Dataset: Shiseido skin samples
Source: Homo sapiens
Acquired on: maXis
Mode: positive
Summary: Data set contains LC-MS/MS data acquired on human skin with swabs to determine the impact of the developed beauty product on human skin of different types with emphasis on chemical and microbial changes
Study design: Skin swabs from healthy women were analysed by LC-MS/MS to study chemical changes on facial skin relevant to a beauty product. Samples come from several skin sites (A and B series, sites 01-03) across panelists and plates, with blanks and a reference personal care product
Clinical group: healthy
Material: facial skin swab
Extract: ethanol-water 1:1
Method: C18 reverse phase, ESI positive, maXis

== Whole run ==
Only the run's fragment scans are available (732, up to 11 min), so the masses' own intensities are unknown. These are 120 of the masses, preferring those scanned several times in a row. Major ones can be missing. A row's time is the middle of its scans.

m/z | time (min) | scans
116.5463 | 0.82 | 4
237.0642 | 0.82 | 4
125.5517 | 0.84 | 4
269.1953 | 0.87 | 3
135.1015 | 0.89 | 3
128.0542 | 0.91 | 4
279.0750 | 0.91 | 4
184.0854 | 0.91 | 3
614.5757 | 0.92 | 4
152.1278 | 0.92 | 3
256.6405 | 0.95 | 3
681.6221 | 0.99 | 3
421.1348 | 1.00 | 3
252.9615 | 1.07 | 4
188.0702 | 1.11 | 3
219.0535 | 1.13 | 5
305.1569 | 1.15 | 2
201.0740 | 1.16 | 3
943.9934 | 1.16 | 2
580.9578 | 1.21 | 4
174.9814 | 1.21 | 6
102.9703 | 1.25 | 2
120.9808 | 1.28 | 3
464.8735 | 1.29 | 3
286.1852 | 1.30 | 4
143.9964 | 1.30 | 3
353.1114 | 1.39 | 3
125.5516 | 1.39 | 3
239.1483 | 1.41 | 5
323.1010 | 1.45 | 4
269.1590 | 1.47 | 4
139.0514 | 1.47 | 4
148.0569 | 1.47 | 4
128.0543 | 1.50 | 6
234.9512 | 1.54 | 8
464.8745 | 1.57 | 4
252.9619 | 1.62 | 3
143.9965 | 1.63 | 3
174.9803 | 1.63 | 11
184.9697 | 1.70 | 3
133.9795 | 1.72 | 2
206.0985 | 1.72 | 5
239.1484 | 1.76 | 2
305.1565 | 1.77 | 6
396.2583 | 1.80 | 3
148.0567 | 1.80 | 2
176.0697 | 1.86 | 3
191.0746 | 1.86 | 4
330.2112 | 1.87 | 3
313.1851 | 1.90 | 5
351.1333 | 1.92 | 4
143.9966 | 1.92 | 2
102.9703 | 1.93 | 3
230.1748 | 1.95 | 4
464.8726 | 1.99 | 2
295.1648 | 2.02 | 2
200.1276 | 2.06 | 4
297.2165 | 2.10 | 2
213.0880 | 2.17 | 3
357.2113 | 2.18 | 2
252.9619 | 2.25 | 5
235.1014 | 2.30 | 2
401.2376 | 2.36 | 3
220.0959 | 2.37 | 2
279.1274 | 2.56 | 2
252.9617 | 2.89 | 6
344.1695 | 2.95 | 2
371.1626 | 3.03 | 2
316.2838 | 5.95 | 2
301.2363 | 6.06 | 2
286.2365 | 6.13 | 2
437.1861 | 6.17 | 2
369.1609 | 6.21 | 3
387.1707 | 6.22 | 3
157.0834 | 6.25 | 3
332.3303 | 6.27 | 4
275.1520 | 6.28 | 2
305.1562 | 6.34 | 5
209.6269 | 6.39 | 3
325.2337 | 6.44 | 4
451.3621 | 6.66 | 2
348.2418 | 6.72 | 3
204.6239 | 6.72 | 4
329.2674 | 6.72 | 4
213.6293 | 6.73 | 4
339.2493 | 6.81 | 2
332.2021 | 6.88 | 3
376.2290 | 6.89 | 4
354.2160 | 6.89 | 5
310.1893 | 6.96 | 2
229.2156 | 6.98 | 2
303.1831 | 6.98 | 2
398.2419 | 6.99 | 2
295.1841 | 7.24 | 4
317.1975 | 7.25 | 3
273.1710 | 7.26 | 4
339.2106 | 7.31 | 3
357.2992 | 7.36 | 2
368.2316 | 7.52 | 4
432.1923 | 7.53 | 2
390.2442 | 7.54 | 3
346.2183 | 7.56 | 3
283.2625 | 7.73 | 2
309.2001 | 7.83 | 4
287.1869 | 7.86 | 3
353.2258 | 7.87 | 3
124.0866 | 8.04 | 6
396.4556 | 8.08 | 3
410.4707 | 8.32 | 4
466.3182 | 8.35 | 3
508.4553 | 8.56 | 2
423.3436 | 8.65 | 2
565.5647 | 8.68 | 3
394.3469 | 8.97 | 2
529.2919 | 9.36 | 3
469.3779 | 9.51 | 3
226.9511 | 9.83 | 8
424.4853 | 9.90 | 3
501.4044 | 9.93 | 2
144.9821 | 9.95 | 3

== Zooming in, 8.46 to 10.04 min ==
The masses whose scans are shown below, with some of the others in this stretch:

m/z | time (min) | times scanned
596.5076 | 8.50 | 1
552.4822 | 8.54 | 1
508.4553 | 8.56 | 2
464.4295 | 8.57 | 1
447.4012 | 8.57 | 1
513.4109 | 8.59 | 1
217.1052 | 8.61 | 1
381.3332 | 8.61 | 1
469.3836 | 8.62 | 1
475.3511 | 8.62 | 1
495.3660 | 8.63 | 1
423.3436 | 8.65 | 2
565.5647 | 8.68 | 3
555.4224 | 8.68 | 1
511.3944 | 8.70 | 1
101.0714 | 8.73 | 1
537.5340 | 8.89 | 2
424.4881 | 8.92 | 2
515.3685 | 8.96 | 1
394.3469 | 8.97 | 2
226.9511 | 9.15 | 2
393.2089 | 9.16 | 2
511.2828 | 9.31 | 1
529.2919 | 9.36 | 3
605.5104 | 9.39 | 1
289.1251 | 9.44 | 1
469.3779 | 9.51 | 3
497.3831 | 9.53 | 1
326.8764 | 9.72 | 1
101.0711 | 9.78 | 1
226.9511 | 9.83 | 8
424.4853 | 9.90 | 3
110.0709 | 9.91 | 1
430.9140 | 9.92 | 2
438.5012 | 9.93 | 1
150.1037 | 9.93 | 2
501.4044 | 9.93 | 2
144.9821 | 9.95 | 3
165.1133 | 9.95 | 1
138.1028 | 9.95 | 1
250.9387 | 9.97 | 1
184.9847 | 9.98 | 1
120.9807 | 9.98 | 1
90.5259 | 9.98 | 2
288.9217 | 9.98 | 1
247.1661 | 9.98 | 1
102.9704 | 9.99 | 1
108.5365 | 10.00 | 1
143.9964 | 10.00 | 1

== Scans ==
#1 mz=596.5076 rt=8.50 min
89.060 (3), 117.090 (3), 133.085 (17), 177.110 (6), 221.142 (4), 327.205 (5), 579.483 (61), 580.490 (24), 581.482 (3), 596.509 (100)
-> Assigned ions: 579.483 C32H67O8+, 117.090 C6H13O2+. Tentatively CCCCCCCCCCCCCCCCCCOCCOCCOCCOCCOCCOCCOCCO or a related isomer (C32H66O8, [M+NH4]+). Class: Organooxygen compounds.

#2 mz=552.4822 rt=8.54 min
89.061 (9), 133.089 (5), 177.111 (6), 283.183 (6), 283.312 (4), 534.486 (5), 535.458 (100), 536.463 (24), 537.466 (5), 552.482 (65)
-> Likely formula C30H62O7 ([M+NH4]+, ion C30H66NO7+). Class: Organooxygen compounds. A better scan would help confirm this.
Candidates for C30H62O7 [M+NH4]+, with the chance of each:
  CCCCCCCCCCCCCCCCCCOCCOCCOCCOCCOCCOCCO, p=0.39
  other, p=0.61

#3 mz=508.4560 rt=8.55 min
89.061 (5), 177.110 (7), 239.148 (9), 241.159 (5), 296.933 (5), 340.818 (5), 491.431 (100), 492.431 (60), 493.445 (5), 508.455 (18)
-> Ion formula C28H62NO6+; adduct and structure open. A better scan would help confirm this.

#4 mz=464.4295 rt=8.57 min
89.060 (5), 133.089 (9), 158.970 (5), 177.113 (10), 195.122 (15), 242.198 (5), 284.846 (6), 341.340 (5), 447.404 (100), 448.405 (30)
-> Assigned ions: 447.404 C26H55O5+, 195.122 C8H19O5+. Tentatively 2-[2-[2-(2-octadecoxyethoxy)ethoxy]ethoxy]ethanol, CCCCCCCCCCCCCCCCCCOCCOCCOCCOCCO or a related isomer (C26H54O5, [M+NH4]+).

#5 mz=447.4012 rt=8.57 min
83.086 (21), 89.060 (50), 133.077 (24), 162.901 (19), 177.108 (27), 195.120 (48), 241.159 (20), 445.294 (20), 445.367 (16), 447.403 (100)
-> Appears at about the same time as scan 4, and the two masses fit one molecule, C26H54O5, as [M+NH4]+ there and [M+H]+ here. That would make the ion C26H55O5+.

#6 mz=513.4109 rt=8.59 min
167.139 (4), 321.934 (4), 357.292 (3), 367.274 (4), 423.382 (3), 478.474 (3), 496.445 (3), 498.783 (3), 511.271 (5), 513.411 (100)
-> Best ion formula, uncertain: C28H58NaO6+. Another ion of the same compound would help confirm this.

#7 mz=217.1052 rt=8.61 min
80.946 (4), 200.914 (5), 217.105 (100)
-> Likely inorganic or metal-containing ion. A better scan would help confirm this.

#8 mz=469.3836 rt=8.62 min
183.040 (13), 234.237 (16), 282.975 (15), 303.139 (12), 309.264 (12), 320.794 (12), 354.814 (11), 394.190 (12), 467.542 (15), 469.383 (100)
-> Appears at about the same time as scan 4, and together they fit one molecule, C26H54O5, as [M+NH4]+ there and [M+Na]+ here. The ion is then C26H54NaO5+.

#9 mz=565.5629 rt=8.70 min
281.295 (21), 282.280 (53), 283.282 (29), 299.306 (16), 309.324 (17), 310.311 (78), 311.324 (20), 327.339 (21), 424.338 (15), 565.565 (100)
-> Tentatively N-[2-(hexadecanoylamino)ethyl]octadecanamide, CCCCCCCCCCCCCCCCCC(=O)NCCNC(=O)CCCCCCCCCCCCCCC or a related isomer (C36H72N2O2, [M+H]+). A better scan would help confirm this.

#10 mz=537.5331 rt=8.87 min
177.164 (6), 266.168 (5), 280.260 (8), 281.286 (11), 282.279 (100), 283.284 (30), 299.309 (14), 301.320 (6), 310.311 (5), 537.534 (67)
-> Fragment formulas: 299.309 C18H39N2O+, 282.279 C18H36NO+. Likely formula C34H68N2O2 ([M+H]+, ion C34H69N2O2+).
Candidates for C34H68N2O2 [M+H]+, with the chance of each:
  N-[2-(hexadecanoylamino)ethyl]hexadecanamide, CCCCCCCCCCCCCCCC(=O)NCCNC(=O)CCCCCCCCCCCCCCC, p=0.50
  other, p=0.50

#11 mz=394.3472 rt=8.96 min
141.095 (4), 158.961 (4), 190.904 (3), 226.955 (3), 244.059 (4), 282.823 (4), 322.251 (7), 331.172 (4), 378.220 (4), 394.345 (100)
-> Tentatively DODPA, CC(C)(C)CC(C)(C)c1ccc(Nc2ccc(C(C)(C)CC(C)(C)C)cc2)cc1 or a related isomer (C28H43N, [M+H]+).

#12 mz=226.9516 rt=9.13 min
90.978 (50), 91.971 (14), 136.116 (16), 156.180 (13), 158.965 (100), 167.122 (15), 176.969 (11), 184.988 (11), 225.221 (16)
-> Likely salt cluster ion. A better scan would help confirm this.

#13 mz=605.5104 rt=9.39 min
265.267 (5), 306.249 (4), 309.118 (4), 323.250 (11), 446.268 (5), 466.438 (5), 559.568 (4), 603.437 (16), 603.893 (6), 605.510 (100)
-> Ion formula C36H70NaO5+; adduct and structure open. Another ion of the same compound would help confirm this.

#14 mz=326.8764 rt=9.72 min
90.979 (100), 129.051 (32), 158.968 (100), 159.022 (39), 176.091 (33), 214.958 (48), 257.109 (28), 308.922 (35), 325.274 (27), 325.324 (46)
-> Likely salt cluster ion: C2H6O6Cl2Na4K+. A better scan would help confirm this.

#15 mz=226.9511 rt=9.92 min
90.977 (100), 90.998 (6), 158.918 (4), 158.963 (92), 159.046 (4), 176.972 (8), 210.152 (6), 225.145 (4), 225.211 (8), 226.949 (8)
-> Likely salt cluster ion. A better scan would help confirm this.

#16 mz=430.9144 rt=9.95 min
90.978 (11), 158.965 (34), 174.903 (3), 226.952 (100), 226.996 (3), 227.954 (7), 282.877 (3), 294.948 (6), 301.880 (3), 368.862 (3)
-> Likely salt cluster ion.

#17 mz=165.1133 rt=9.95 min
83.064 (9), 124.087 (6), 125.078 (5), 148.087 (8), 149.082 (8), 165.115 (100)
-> Fragment formulas: 149.082 C7H9N4+, 148.087 C8H10N3+, 124.087 C6H10N3+. Ion formula C8H13N4+; adduct and structure open.

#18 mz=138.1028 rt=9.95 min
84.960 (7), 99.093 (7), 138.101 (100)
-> Likely formula C7H11N3 ([M+H]+, ion C7H12N3+). A better scan would help confirm this.

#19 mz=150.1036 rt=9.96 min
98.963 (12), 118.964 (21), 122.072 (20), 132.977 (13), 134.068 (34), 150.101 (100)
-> Best ion formula, uncertain: C8H12N3+. A better scan would help confirm this.

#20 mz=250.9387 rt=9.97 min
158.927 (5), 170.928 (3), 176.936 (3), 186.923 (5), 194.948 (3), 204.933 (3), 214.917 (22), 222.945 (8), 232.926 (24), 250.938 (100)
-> Likely inorganic or metal-containing ion.

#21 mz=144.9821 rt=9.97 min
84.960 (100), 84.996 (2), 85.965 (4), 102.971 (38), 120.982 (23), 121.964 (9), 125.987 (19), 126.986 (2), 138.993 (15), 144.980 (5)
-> Likely inorganic or metal-containing ion.

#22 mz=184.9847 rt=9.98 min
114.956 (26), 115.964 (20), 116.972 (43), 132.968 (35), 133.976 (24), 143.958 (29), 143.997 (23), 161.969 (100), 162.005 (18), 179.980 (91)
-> Likely inorganic or metal-containing ion.

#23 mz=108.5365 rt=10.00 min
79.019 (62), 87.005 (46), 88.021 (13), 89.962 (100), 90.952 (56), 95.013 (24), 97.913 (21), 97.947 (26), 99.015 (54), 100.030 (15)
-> Likely inorganic or metal-containing ion. A better scan would help confirm this.

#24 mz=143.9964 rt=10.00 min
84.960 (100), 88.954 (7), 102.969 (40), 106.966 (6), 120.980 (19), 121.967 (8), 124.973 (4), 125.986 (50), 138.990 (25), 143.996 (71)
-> Likely inorganic or metal-containing ion.

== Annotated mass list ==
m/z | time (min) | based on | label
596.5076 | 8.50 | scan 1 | tentatively CCCCCCCCCCCCCCCCCCOCCOCCOCCOCCOCCOCCOCCO or an isomer, C32H66O8 [M+NH4]+, usually a lab contaminant
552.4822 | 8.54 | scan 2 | probably C30H62O7 [M+NH4]+
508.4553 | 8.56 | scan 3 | probably C28H62NO6+
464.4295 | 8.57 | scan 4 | tentatively 2-[2-[2-(2-octadecoxyethoxy)ethoxy]ethoxy]ethanol or an isomer, C26H54O5 [M+NH4]+, usually a lab contaminant
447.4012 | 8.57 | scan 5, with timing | probably [M+H]+ of the molecule that gives 464.4295 (C26H54O5), usually a lab contaminant
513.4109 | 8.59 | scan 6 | tentatively C28H58NaO6+
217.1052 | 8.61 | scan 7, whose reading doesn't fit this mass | not assigned
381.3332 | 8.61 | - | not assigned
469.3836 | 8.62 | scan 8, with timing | probably [M+Na]+ of the molecule that gives 464.4295 (C26H54O5), usually a lab contaminant
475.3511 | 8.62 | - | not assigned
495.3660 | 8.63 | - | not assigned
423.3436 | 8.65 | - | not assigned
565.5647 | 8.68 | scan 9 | tentatively N-[2-(hexadecanoylamino)ethyl]octadecanamide or an isomer, C36H72N2O2 [M+H]+, usually a lab contaminant
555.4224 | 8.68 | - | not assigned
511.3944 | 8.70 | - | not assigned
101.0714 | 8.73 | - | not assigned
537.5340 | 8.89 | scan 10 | probably C34H68N2O2 [M+H]+
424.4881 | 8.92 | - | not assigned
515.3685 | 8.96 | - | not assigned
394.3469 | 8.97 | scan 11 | tentatively DODPA or an isomer, C28H43N [M+H]+, usually a lab contaminant
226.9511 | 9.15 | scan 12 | probably a salt cluster ion
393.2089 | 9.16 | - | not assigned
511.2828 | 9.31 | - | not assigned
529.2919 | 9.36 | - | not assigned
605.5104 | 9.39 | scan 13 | probably C36H70NaO5+
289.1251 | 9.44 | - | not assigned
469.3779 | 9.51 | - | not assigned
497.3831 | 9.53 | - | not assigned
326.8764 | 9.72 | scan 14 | probably a salt cluster ion
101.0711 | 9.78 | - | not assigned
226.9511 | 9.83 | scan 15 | probably a salt cluster ion
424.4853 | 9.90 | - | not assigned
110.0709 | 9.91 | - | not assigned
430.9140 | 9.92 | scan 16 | probably a salt cluster ion
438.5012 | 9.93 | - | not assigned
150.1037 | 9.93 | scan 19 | tentatively C8H12N3+
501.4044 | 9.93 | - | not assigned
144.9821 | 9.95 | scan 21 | probably an inorganic or metal-containing ion
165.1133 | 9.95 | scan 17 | C8H13N4+
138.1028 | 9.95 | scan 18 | probably C7H11N3 [M+H]+
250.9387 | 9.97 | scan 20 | probably an inorganic or metal-containing ion
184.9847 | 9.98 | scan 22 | probably an inorganic or metal-containing ion
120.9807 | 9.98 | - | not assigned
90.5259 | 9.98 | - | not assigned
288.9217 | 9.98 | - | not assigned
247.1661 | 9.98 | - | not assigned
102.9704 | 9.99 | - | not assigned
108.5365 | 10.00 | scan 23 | probably an inorganic or metal-containing ion
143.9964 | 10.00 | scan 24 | probably an inorganic or metal-containing ion

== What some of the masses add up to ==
- At 8.57 min, 3 masses probably come from one molecule, tentatively 2-[2-[2-(2-octadecoxyethoxy)ethoxy]ethoxy]ethanol or an isomer (C26H54O5), usually a lab contaminant: 464.4295 [M+NH4]+, 447.4012 [M+H]+ and 469.3836 [M+Na]+.